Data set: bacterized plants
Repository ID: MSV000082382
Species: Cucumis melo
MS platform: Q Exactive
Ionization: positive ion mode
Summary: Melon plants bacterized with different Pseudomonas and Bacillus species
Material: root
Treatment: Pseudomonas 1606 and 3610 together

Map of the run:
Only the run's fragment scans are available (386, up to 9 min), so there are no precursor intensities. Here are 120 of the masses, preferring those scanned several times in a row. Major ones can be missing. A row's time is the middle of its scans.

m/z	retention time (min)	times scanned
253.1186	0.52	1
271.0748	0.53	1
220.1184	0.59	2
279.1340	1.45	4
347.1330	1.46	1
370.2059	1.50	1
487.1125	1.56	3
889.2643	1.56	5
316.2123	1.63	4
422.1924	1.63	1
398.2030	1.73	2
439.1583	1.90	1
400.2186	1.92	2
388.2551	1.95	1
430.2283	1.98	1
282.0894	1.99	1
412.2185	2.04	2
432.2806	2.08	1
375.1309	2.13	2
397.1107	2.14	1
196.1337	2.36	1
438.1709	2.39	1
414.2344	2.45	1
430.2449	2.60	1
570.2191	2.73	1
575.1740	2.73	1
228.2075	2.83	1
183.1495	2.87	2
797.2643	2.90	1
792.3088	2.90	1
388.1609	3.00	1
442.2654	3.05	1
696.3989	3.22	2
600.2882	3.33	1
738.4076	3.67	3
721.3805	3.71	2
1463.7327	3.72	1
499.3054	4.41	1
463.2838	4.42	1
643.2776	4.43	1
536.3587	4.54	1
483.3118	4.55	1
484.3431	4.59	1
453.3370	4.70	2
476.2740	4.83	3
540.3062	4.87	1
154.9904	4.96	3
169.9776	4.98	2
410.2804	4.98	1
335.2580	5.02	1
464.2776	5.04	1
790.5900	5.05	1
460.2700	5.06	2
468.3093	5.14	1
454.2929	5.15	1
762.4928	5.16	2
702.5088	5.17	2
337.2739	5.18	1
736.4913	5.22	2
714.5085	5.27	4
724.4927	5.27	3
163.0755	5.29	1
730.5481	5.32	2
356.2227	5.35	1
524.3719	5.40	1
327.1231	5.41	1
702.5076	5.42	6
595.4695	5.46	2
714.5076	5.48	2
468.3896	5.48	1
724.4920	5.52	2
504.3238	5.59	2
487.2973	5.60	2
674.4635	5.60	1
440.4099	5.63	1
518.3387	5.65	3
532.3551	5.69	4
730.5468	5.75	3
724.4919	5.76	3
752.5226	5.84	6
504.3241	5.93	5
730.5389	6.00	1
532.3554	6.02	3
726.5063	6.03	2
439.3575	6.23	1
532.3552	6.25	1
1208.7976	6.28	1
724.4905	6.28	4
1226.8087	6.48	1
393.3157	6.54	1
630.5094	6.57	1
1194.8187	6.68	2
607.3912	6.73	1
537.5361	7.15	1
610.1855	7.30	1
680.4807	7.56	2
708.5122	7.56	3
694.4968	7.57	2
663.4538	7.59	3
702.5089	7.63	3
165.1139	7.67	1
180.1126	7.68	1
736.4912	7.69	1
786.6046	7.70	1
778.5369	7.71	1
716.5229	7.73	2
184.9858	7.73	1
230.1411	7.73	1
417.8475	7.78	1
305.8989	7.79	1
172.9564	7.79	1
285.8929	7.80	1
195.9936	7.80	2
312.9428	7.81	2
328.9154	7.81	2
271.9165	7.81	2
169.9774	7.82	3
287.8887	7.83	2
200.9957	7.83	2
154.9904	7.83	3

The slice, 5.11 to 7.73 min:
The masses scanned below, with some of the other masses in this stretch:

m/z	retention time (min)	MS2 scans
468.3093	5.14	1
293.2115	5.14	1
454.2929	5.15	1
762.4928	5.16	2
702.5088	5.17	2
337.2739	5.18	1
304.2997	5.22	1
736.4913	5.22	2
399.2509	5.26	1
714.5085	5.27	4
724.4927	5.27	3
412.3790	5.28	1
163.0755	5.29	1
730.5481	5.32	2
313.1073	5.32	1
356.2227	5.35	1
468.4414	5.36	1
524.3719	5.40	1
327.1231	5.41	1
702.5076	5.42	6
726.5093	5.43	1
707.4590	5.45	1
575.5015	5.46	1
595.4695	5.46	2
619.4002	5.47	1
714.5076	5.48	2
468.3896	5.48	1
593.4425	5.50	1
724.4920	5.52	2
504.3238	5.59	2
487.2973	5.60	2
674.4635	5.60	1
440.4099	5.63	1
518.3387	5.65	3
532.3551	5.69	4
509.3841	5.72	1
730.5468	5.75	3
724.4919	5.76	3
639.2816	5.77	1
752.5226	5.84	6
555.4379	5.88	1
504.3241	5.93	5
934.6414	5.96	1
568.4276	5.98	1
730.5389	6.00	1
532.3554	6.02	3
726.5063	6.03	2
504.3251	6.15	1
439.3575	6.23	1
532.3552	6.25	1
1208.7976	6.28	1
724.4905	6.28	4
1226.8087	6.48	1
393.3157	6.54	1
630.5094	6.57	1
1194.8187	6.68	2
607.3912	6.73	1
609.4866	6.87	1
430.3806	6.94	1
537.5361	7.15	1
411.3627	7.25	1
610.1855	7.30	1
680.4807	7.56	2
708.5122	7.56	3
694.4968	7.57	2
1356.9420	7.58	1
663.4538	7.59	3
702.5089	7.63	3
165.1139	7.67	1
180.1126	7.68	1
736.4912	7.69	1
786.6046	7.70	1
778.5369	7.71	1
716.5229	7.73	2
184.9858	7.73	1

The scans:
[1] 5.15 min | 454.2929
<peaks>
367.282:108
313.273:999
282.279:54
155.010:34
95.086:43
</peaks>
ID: LPE 16:0, C21H44NO7P, [M+H]+; lysophosphatidylethanolamine by its class-specific fragments.
Peak formulas, by exact mass:
  313.273 C19H37O3+ loss of C2H8NO4P
  282.279 C18H36NO+ loss of C3H9O6P
  95.086 C7H11+

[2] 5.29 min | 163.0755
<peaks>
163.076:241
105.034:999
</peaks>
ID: Ion C10H11O2+, likely [M+H]+ of C10H10O2; structure open. Estimated probability 0.86.
Peak formulas, by exact mass:
  163.076 C10H11O2+ precursor
  105.034 C7H5O+ loss of C3H6O
Structure candidates for C10H10O2 [M+H]+, most likely first:
  Allyl benzoate, C=CCOC(=O)c1ccccc1 (31%)
  Benzoylacetone, CC(=O)CC(=O)c1ccccc1 (9%)
  none of these (60%)

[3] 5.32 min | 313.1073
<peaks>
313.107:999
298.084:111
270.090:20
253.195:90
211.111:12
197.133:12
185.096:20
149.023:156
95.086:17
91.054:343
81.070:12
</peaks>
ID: Ion C18H17O5+, likely [M+H]+ of C18H16O5; structure open. Estimated probability 0.85.
Peak formulas, by exact mass:
  313.107 C18H17O5+ precursor
  298.084 C17H14O5+•
  185.096 C13H13O+ loss of C5H4O4
  149.023 C8H5O3+ loss of C10H12O2
  95.086 C7H11+
  91.054 C7H7+

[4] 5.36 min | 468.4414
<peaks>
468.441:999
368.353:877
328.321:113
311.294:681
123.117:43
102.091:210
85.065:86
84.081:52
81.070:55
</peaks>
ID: Likely CCCCCCCCCCCCCCCCCC(=O)OCCN1C(C)(C)CC(O)CC1(C)C or a close isomer (C29H57NO3, [M+H]+). Estimated probability 0.71. Class: Fatty Acyls.
Peak formulas, by exact mass:
  468.441 C29H58NO3+ precursor
  368.353 C23H46NO2+ loss of C6H12O
  328.321 C20H42NO2+ loss of C9H16O
  311.294 C20H39O2+ loss of C9H19NO
  123.117 C9H15+
  102.091 C5H12NO+
  85.065 C5H9O+
  84.081 C5H10N+
  81.070 C6H9+

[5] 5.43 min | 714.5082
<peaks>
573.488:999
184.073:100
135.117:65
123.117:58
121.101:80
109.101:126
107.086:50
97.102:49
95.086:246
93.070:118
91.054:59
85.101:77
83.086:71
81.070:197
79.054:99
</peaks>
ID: The ion is C39H73NO8P+. Estimated probability 1.00. Class: Glycerophospholipids.
Peak formulas, by exact mass:
  573.488 C37H65O4+ loss of C2H8NO4P
  184.073 C5H15NO4P+
  135.117 C10H15+
  123.117 C9H15+
  121.101 C9H13+
  109.101 C8H13+
  107.086 C8H11+
  97.102 C7H13+
  95.086 C7H11+
  93.070 C7H9+
  91.054 C7H7+
  85.101 C6H13+
  83.086 C6H11+
  81.070 C6H9+
  79.054 C6H7+

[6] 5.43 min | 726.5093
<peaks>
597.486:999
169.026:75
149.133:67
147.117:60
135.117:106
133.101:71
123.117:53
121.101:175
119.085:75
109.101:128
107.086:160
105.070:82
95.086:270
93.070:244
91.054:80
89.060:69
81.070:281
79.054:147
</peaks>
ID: The ion is C40H73NO8P+. Estimated probability 0.98. Class: Glycerophospholipids.
Peak formulas, by exact mass:
  169.026 C4H10O5P+
  149.133 C11H17+
  147.117 C11H15+
  135.117 C10H15+
  133.101 C10H13+
  123.117 C9H15+
  121.101 C9H13+
  119.085 C9H11+
  109.101 C8H13+
  107.086 C8H11+
  105.070 C8H9+
  95.086 C7H11+
  93.070 C7H9+
  91.054 C7H7+
  81.070 C6H9+
  79.054 C6H7+

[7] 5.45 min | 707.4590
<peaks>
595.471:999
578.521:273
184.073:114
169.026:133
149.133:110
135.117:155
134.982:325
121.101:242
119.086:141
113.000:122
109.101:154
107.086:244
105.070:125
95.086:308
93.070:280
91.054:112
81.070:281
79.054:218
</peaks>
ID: Ion C38H69NaO8P+, likely [M+Na]+ of C38H69O8P; structure open. Estimated probability 0.88. Class: Glycerophospholipids.
Peak formulas, by exact mass:
  149.133 C11H17+
  135.117 C10H15+
  134.982 CH5NaO4P+
  121.101 C9H13+
  119.086 C9H11+
  109.101 C8H13+
  107.086 C8H11+
  105.070 C8H9+
  95.086 C7H11+
  93.070 C7H9+
  91.054 C7H7+
  81.070 C6H9+
  79.054 C6H7+

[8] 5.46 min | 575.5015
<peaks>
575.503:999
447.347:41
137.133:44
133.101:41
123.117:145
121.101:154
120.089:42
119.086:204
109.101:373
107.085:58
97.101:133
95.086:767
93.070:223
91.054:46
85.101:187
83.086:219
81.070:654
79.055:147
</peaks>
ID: Ion C37H67O4+, likely [M+H-H2O]+ of C37H68O5; structure open. Estimated probability 0.91. Class: Glycerolipids.
Peak formulas, by exact mass:
  575.503 C37H67O4+ precursor
  447.347 C28H47O4+ loss of C9H20
  137.133 C10H17+
  133.101 C10H13+
  123.117 C9H15+
  121.101 C9H13+
  119.086 C9H11+
  109.101 C8H13+
  107.085 C8H11+
  97.101 C7H13+
  95.086 C7H11+
  93.070 C7H9+
  91.054 C7H7+
  85.101 C6H13+
  83.086 C6H11+
  81.070 C6H9+
  79.055 C6H7+

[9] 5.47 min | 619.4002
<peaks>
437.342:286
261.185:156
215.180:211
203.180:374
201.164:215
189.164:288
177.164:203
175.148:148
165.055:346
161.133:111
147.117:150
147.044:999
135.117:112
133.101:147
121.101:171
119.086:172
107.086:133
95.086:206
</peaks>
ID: Tentatively 3-O-cis-Coumaroylmaslinic acid, CC1(C)CCC2(C(=O)O)CCC3(C)C(=CCC4C5(C)CC(O)C(OC(=O)C=Cc6ccc(O)cc6)C(C)(C)C5CCC43C)C2C1 or a related isomer (C39H54O6, [M+H]+). Estimated probability 0.52. Class: Prenol lipids.
Peak formulas, by exact mass:
  437.342 C30H45O2+ loss of C9H10O4
  261.185 C17H25O2+
  215.180 C16H23+
  203.180 C15H23+
  201.164 C15H21+
  189.164 C14H21+
  177.164 C13H21+
  175.148 C13H19+
  165.055 C9H9O3+
  161.133 C12H17+
  147.117 C11H15+
  147.044 C9H7O2+
  135.117 C10H15+
  133.101 C10H13+
  121.101 C9H13+
  119.086 C9H11+
  107.086 C8H11+
  95.086 C7H11+
Structure candidates for C39H54O6 [M+H]+, most likely first:
  3-O-cis-Coumaroylmaslinic acid, CC1(C)CCC2(C(=O)O)CCC3(C)C(=CCC4C5(C)CC(O)C(OC(=O)C=Cc6ccc(O)cc6)C(C)(C)C5CCC43C)C2C1 (17%)
  CC1CCC2(C(=O)O)CCC3(C)C(=CCC4C5(C)CC(O)C(OC(=O)C=Cc6ccc(O)cc6)C(C)(C)C5CCC43C)C2C1C (9%)
  none of these (74%)

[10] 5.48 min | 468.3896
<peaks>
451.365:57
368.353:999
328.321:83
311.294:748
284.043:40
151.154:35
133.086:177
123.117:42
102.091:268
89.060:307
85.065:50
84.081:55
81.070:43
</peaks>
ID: The ion is C24H54NO7+. Estimated probability 0.95. Class: Organooxygen compounds. This scan alone may not settle the call.
Peak formulas, by exact mass:
  451.365 C24H51O7+ loss of NH3
  368.353 C23H46NO2+
  123.117 C9H15+
  85.065 C5H9O+
  81.070 C6H9+

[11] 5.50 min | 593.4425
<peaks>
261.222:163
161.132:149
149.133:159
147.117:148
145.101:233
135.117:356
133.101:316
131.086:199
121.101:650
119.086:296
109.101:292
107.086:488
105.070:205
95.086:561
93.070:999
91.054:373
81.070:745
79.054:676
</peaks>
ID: Candidate ion formulas, none certain: C35H61O7+, score 0.85. Top candidate: [M+H]+ of C35H60O7. Assuming C35H61O7+: assigned product ions: 261.222 C18H29O+, 161.132 C12H17+, 149.133 C11H17+, 147.117 C11H15+, 145.101 C11H13+, 135.117 C10H15+, 133.101 C10H13+, 131.086 C10H11+, 121.101 C9H13+, 119.086 C9H11+, 109.101 C8H13+, 107.086 C8H11+, 105.070 C8H9+, 95.086 C7H11+, 93.070 C7H9+, 91.054 C7H7+, 81.070 C6H9+, 79.054 C6H7+.

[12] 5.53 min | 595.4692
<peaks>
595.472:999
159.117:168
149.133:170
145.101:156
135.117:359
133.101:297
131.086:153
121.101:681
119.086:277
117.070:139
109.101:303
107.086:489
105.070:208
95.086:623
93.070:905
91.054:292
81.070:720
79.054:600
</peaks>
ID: Tentative composition C39H63O4+.
Peak formulas, by exact mass:
  595.472 C39H63O4+ precursor
  159.117 C12H15+
  149.133 C11H17+
  145.101 C11H13+
  135.117 C10H15+
  133.101 C10H13+
  131.086 C10H11+
  121.101 C9H13+
  119.086 C9H11+
  117.070 C9H9+
  109.101 C8H13+
  107.086 C8H11+
  105.070 C8H9+
  95.086 C7H11+
  93.070 C7H9+
  91.054 C7H7+
  81.070 C6H9+
  79.054 C6H7+

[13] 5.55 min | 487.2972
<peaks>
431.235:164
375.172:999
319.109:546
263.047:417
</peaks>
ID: Tentatively CC(C)(C)c1cc2c(c(C(C)(C)C)c1)OP(=O)(O)Oc1c(cc(C(C)(C)C)cc1C(C)(C)C)C2 (C29H43O4P, [M+H]+). Estimated probability 0.54. Class: Organic phosphoric acids and derivatives.
Peak formulas, by exact mass:
  431.235 C25H36O4P+ loss of C4H8
  375.172 C21H28O4P+ loss of C8H16
  319.109 C17H20O4P+ loss of C12H24
  263.047 C13H12O4P+
Structure candidates for C29H43O4P [M+H]+, most likely first:
  CC(C)(C)c1cc2c(c(C(C)(C)C)c1)OP(=O)(O)Oc1c(cc(C(C)(C)C)cc1C(C)(C)C)C2 (54%)
  CC(C)(C)c1ccc2c(C(C)(C)C)c1Cc1c(C(C)(C)C)ccc(c1C(C)(C)C)OP(=O)(O)O2 (4%)
  COP1(=O)Oc2c(cc(C(C)(C)C)cc2C(C)(C)C)-c2cc(C(C)(C)C)cc(C(C)(C)C)c2O1 (4%)
  CC(C)(C)c1cc2c(c(C(C)(C)C)c1)Cc1c(cc(C(C)(C)C)cc1C(C)(C)C)OP(=O)(O)O2 (4%)
  none of these (34%)

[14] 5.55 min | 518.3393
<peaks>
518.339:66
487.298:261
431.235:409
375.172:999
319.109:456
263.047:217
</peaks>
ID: Mass differences fit CH5N to 487.298. Candidate ion formulas, none certain: C30H49NO4P+, score 0.27.

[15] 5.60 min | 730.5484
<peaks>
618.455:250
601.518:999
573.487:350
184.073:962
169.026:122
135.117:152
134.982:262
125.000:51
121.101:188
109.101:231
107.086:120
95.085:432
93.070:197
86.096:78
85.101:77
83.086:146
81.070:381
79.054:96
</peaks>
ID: Low-mass fragments fit 135.117 C10H15+, 121.101 C9H13+, 109.101 C8H13+, 107.086 C8H11+, 95.085 C7H11+, 93.070 C7H9+, 86.096 C5H12N+, 85.101 C6H13+, 83.086 C6H11+, 81.070 C6H9+, 79.054 C6H7+.

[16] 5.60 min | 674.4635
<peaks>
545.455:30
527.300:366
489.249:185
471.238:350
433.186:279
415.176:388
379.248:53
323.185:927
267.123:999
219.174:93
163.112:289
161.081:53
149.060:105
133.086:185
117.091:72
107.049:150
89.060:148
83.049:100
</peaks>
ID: Likely CC(C)(C)c1cc(CCC(=O)OCC(CO)(CO)COC(=O)CCc2cc(C(C)(C)C)c(O)c(C(C)(C)C)c2)cc(C(C)(C)C)c1O (C39H60O8, [M+NH4]+). Estimated probability 0.76. Class: Benzene and substituted derivatives.
Peak formulas, by exact mass:
  489.249 C27H37O8+ loss of C12H27N
  433.186 C23H29O8+
  379.248 C22H35O5+
  323.185 C18H27O5+
  267.123 C14H19O5+
  219.174 C15H23O+
  163.112 C11H15O+
  161.081 C7H13O4+
  149.060 C9H9O2+
  117.091 C6H13O2+
  107.049 C7H7O+ hydroxybenzyl
  83.049 C5H7O+
Structure candidates for C39H60O8 [M+NH4]+, most likely first:
  CC(C)(C)c1cc(CCC(=O)OCC(CO)(CO)COC(=O)CCc2cc(C(C)(C)C)c(O)c(C(C)(C)C)c2)cc(C(C)(C)C)c1O (76%)
  none of these (24%)

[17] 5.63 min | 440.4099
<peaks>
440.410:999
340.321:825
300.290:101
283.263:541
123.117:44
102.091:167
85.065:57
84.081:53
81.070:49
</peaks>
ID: Ion C27H54NO3+, likely [M+H]+ of C27H53NO3; structure open. Estimated probability 0.97. Class: Fatty Acyls.
Peak formulas, by exact mass:
  440.410 C27H54NO3+ precursor
  340.321 C21H42NO2+ loss of C6H12O
  300.290 C18H38NO2+ loss of C9H16O
  283.263 C18H35O2+ loss of C9H19NO
  123.117 C9H15+
  102.091 C5H12NO+
  85.065 C5H9O+
  84.081 C5H10N+
  81.070 C6H9+
Structure candidates for C27H53NO3 [M+H]+, most likely first:
  CCCCCCCCCCCCCCCC(=O)OCCN1C(C)(C)CC(O)CC1(C)C (in silico) (20%)
  none of these (80%)

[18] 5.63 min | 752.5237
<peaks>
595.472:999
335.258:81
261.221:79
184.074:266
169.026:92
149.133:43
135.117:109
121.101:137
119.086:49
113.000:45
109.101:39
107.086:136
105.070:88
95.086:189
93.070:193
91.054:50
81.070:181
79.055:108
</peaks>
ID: The ion is C42H75NO8P+. Estimated probability 0.91.
Peak formulas, by exact mass:
  335.258 C21H35O3+
  261.221 C18H29O+
  184.074 C5H15NO4P+
  169.026 C4H10O5P+
  149.133 C11H17+
  135.117 C10H15+
  121.101 C9H13+
  119.086 C9H11+
  113.000 CH6O4P+
  107.086 C8H11+
  105.070 C8H9+
  95.086 C7H11+
  93.070 C7H9+
  91.054 C7H7+
  81.070 C6H9+
  79.055 C6H7+

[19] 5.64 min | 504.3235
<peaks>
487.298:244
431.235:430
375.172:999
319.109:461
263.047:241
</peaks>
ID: Elutes with scan 13, and together they fit one molecule, C29H43O4P, as [M+H]+ there and [M+NH4]+ here. Tentatively CC(C)(C)c1cc2c(c(C(C)(C)C)c1)OP(=O)(O)Oc1c(cc(C(C)(C)C)cc1C(C)(C)C)C2 (C29H43O4P, [M+NH4]+). Estimated probability 0.63.
Peak formulas, by exact mass:
  487.298 C29H44O4P+ loss of NH3
  431.235 C25H36O4P+ loss of C4H11N
  375.172 C21H28O4P+ loss of C8H19N
  319.109 C17H20O4P+ loss of C12H27N
  263.047 C13H12O4P+
Structure candidates for C29H43O4P [M+NH4]+, most likely first:
  CC(C)(C)c1cc2c(c(C(C)(C)C)c1)OP(=O)(O)Oc1c(cc(C(C)(C)C)cc1C(C)(C)C)C2 (63%)
  none of these (37%)

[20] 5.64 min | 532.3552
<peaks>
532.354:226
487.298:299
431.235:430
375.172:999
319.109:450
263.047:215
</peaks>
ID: Mass differences fit C2H7N to 487.298. Candidate ion formulas, none certain: C31H51NO4P+, score 0.61. Top candidate: [M+H]+ of C31H50NO4P. Assuming C31H51NO4P+: peaks explained: 487.298 C29H44O4P+, 431.235 C25H36O4P+, 375.172 C21H28O4P+, 319.109 C17H20O4P+, 263.047 C13H12O4P+.

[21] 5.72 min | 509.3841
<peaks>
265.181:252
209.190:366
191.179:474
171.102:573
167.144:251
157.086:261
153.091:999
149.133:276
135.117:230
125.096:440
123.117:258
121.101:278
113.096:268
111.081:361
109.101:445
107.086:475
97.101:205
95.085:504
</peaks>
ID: The ion is C30H53O6+. Estimated probability 1.00.
Peak formulas, by exact mass:
  209.190 C14H25O+
  191.179 C14H23+
  171.102 C9H15O3+
  167.144 C11H19O+
  157.086 C8H13O3+
  153.091 C9H13O2+
  149.133 C11H17+
  135.117 C10H15+
  125.096 C8H13O+
  123.117 C9H15+
  121.101 C9H13+
  113.096 C7H13O+
  111.081 C7H11O+
  109.101 C8H13+
  107.086 C8H11+
  97.101 C7H13+
  95.085 C7H11+

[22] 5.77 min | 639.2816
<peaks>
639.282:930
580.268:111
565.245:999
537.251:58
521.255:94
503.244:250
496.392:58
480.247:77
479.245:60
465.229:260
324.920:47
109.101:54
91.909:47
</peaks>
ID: Tentative composition C36H39N4O7+. Estimated probability 0.61.
Peak formulas, by exact mass:
  639.282 C36H39N4O7+ precursor
  565.245 C33H33N4O5+ loss of C3H6O2
  537.251 C32H33N4O4+ loss of C4H6O3
  479.245 C30H31N4O2+ loss of C6H8O5
  109.101 C8H13+

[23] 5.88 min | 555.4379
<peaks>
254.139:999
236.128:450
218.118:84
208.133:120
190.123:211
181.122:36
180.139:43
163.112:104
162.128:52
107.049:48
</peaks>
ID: Tentative composition C31H59N2O6+. Estimated probability 0.57.
Peak formulas, by exact mass:
  254.139 C13H20NO4+
  236.128 C13H18NO3+
  218.118 C13H16NO2+
  208.133 C12H18NO2+
  190.123 C12H16NO+
  180.139 C11H18NO+
  163.112 C11H15O+
  162.128 C11H16N+
  107.049 C7H7O+

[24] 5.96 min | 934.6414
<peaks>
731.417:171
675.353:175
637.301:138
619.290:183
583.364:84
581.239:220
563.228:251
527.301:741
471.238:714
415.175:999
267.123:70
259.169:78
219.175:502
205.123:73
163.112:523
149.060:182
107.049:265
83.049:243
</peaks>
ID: Likely CC(C)(C)c1cc(CCC(=O)OCC(CO)(COC(=O)CCc2cc(C(C)(C)C)c(O)c(C(C)(C)C)c2)COC(=O)CCc2cc(C(C)(C)C)c(O)c(C(C)(C)C)c2)cc(C(C)(C)C)c1O (C56H84O10, [M+NH4]+). Estimated probability 0.75.
Peak formulas, by exact mass:
  637.301 C36H45O10+
  583.364 C35H51O7+
  581.239 C32H37O10+
  527.301 C31H43O7+
  471.238 C27H35O7+
  415.175 C23H27O7+
  267.123 C14H19O5+
  259.169 C17H23O2+
  219.175 C15H23O+
  205.123 C13H17O2+
  163.112 C11H15O+
  149.060 C9H9O2+
  107.049 C7H7O+ hydroxybenzyl
  83.049 C5H7O+
Structure candidates for C56H84O10 [M+NH4]+, most likely first:
  CC(C)(C)c1cc(CCC(=O)OCC(CO)(COC(=O)CCc2cc(C(C)(C)C)c(O)c(C(C)(C)C)c2)COC(=O)CCc2cc(C(C)(C)C)c(O)c(C(C)(C)C)c2)cc(C(C)(C)C)c1O (75%)
  none of these (25%)

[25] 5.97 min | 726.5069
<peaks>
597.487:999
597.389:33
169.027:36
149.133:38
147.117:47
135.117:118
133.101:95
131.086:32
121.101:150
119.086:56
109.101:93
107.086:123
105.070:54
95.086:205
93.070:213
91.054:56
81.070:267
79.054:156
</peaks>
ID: The ion is C40H73NO8P+. Estimated probability 0.98. Class: Glycerophospholipids.
Peak formulas, by exact mass:
  147.117 C11H15+
  135.117 C10H15+
  133.101 C10H13+
  121.101 C9H13+
  119.086 C9H11+
  109.101 C8H13+
  107.086 C8H11+
  105.070 C8H9+
  95.086 C7H11+
  93.070 C7H9+
  91.054 C7H7+
  81.070 C6H9+
  79.054 C6H7+

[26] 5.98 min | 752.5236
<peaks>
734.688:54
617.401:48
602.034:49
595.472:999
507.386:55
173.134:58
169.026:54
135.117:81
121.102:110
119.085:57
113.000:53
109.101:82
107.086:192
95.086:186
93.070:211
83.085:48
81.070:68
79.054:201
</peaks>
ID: Tentatively CCC=CCC=CCC=CCC=CCCCCC(=O)OC(COC(=O)CCCCCCCC=CCC=CCCCCCC)COP(=O)(O)OCC or a related isomer (C42H71O8P, [M+NH4]+). Estimated probability 0.52.
Peak formulas, by exact mass:
  169.026 C4H10O5P+
  135.117 C10H15+
  121.102 C9H13+
  119.085 C9H11+
  113.000 CH6O4P+
  109.101 C8H13+
  107.086 C8H11+
  95.086 C7H11+
  93.070 C7H9+
  83.085 C6H11+
  81.070 C6H9+
  79.054 C6H7+

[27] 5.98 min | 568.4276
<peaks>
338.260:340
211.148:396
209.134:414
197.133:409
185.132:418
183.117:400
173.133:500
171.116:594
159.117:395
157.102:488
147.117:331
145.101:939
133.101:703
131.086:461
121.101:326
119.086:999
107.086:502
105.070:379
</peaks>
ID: Low-mass fragments fit 173.133 C13H17+, 171.116 C13H15+, 159.117 C12H15+, 157.102 C12H13+, 147.117 C11H15+, 145.101 C11H13+, 133.101 C10H13+, 131.086 C10H11+, 121.101 C9H13+, 119.086 C9H11+, 107.086 C8H11+, 105.070 C8H9+. Candidate ion formulas, none certain: C38H54N3O+, score 0.11.

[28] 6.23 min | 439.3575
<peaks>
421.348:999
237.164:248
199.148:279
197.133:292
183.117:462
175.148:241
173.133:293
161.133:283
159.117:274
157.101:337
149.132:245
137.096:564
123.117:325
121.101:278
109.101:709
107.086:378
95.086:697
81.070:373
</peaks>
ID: The ion is C30H47O2+. Estimated probability 0.99.
Peak formulas, by exact mass:
  421.348 C30H45O+ loss of H2O
  237.164 C18H21+
  199.148 C15H19+
  197.133 C15H17+
  183.117 C14H15+
  175.148 C13H19+
  173.133 C13H17+
  161.133 C12H17+
  159.117 C12H15+
  157.101 C12H13+
  149.132 C11H17+
  137.096 C9H13O+
  123.117 C9H15+
  121.101 C9H13+
  109.101 C8H13+
  107.086 C8H11+
  95.086 C7H11+
  81.070 C6H9+

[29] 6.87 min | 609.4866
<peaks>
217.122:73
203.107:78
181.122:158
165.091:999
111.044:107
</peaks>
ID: The ion is C40H65O4+. Estimated probability 0.92.
Peak formulas, by exact mass:
  217.122 C14H17O2+
  203.107 C13H15O2+
  181.122 C11H17O2+
  165.091 C10H13O2+
  111.044 C6H7O2+

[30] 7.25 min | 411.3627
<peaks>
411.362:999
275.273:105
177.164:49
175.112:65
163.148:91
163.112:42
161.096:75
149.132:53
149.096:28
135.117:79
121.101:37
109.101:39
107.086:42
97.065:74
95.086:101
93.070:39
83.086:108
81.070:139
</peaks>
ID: The ion is C29H47O+. Estimated probability 1.00. Class: Steroids and steroid derivatives.
Peak formulas, by exact mass:
  411.362 C29H47O+ precursor
  275.273 C20H35+ loss of C9H12O
  177.164 C13H21+
  175.112 C12H15O+
  163.148 C12H19+
  163.112 C11H15O+
  161.096 C11H13O+
  149.132 C11H17+
  149.096 C10H13O+
  135.117 C10H15+
  121.101 C9H13+
  109.101 C8H13+
  107.086 C8H11+
  97.065 C6H9O+
  95.086 C7H11+
  93.070 C7H9+
  83.086 C6H11+
  81.070 C6H9+

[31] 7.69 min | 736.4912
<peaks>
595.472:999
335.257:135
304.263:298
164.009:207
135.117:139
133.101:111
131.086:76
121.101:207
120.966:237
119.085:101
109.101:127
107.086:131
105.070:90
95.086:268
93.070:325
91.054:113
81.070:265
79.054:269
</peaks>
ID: Ion C41H71NO8P+, likely [M+H]+ of C41H70NO8P; structure open. Estimated probability 0.98. Class: Glycerophospholipids.
Peak formulas, by exact mass:
  595.472 C39H63O4+ loss of C2H8NO4P
  304.263 C20H34NO+
  135.117 C10H15+
  133.101 C10H13+
  131.086 C10H11+
  121.101 C9H13+
  119.085 C9H11+
  109.101 C8H13+
  107.086 C8H11+
  105.070 C8H9+
  95.086 C7H11+
  93.070 C7H9+
  91.054 C7H7+
  81.070 C6H9+
  79.054 C6H7+

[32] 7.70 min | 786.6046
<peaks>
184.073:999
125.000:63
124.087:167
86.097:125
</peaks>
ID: Level 3: PC 36:2 | C44H84NO8P | [M+H]+.
Peak formulas, by exact mass:
  184.073 C5H15NO4P+
  125.000 C2H6O4P+
  86.097 C5H12N+

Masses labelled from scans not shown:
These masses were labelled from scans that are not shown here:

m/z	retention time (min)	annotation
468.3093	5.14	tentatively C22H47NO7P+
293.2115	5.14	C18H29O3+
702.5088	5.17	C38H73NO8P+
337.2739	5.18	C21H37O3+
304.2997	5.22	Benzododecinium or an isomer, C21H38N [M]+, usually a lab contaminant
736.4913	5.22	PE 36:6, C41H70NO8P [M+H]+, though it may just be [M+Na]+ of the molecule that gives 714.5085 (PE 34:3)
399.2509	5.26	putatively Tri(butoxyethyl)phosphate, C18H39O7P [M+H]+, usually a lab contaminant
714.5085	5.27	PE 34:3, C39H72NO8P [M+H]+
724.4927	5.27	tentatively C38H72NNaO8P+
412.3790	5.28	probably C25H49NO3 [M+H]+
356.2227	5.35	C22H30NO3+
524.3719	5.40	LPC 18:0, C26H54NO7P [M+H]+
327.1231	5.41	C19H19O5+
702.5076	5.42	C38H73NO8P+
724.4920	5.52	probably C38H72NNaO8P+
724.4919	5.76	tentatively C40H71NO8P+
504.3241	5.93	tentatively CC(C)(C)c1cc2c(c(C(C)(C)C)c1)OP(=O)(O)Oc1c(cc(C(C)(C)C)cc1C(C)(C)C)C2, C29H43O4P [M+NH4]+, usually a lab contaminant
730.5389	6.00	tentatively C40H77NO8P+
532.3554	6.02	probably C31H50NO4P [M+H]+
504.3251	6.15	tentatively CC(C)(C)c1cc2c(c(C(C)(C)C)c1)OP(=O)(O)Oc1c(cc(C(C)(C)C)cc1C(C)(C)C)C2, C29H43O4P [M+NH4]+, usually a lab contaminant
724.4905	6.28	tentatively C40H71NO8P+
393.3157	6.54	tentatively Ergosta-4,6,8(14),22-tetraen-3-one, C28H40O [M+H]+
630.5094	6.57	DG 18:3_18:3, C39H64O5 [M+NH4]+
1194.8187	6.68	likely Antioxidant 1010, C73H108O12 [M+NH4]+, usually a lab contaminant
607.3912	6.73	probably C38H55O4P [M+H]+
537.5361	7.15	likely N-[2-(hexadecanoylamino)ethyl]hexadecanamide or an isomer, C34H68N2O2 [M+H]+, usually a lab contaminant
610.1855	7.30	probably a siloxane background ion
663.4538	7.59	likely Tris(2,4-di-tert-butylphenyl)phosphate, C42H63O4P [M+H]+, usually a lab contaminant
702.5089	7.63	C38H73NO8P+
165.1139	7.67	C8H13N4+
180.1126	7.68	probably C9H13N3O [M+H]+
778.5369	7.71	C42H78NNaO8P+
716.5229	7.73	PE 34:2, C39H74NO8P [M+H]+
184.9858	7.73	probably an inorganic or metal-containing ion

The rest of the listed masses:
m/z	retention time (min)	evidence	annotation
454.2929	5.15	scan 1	LPE 16:0, C21H44NO7P [M+H]+
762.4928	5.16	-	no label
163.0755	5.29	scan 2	probably C10H10O2 [M+H]+
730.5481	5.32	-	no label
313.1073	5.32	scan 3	probably C18H16O5 [M+H]+
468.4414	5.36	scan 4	likely CCCCCCCCCCCCCCCCCC(=O)OCCN1C(C)(C)CC(O)CC1(C)C or an isomer, C29H57NO3 [M+H]+, usually a lab contaminant
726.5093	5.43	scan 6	C40H73NO8P+
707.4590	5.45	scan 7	probably C38H69O8P [M+Na]+
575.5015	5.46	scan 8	probably C37H68O5 [M+H-H2O]+
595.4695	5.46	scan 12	tentatively C39H63O4+
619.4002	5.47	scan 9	tentatively 3-O-cis-Coumaroylmaslinic acid or an isomer, C39H54O6 [M+H]+
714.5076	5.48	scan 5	C39H73NO8P+
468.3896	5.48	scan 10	probably C24H54NO7+
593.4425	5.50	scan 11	no label
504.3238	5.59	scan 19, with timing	probably [M+NH4]+ of the molecule that gives 487.2973 (C29H43O4P), usually a lab contaminant
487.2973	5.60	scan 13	tentatively CC(C)(C)c1cc2c(c(C(C)(C)C)c1)OP(=O)(O)Oc1c(cc(C(C)(C)C)cc1C(C)(C)C)C2, C29H43O4P [M+H]+, usually a lab contaminant
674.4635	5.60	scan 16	likely CC(C)(C)c1cc(CCC(=O)OCC(CO)(CO)COC(=O)CCc2cc(C(C)(C)C)c(O)c(C(C)(C)C)c2)cc(C(C)(C)C)c1O, C39H60O8 [M+NH4]+, usually a lab contaminant
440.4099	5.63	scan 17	probably C27H53NO3 [M+H]+
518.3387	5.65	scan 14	no label
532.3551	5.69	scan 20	no label
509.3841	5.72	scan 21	C30H53O6+
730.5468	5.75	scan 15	no label
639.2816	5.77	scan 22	tentatively C36H39N4O7+
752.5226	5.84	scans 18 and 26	tentatively CCC=CCC=CCC=CCC=CCCCCC(=O)OC(COC(=O)CCCCCCCC=CCC=CCCCCCC)COP(=O)(O)OCC or an isomer, C42H71O8P [M+NH4]+
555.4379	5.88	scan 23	tentatively C31H59N2O6+
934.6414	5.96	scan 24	likely CC(C)(C)c1cc(CCC(=O)OCC(CO)(COC(=O)CCc2cc(C(C)(C)C)c(O)c(C(C)(C)C)c2)COC(=O)CCc2cc(C(C)(C)C)c(O)c(C(C)(C)C)c2)cc(C(C)(C)C)c1O, C56H84O10 [M+NH4]+, usually a lab contaminant
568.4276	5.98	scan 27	no label
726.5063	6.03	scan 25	C40H73NO8P+
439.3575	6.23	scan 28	C30H47O2+
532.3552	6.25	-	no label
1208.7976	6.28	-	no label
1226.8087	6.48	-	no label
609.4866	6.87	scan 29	C40H65O4+
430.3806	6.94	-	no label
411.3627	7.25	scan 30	C29H47O+
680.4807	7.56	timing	probably [M+NH4]+ of the molecule that gives 663.4538 (likely Tris(2,4-di-tert-butylphenyl)phosphate), usually a lab contaminant
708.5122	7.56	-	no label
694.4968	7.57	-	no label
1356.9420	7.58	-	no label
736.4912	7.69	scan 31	probably C41H70NO8P [M+H]+
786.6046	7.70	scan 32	PC 36:2, C44H84NO8P [M+H]+

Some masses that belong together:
- At 5.60 min, 2 masses probably come from one molecule, tentatively CC(C)(C)c1cc2c(c(C(C)(C)C)c1)OP(=O)(O)Oc1c(cc(C(C)(C)C)cc1C(C)(C)C)C2 (C29H43O4P), usually a lab contaminant: 487.2973 [M+H]+ and 504.3238 [M+NH4]+.
- At 7.59 min, 2 masses probably come from one molecule, likely Tris(2,4-di-tert-butylphenyl)phosphate (C42H63O4P), usually a lab contaminant: 663.4538 [M+H]+ and 680.4807 [M+NH4]+.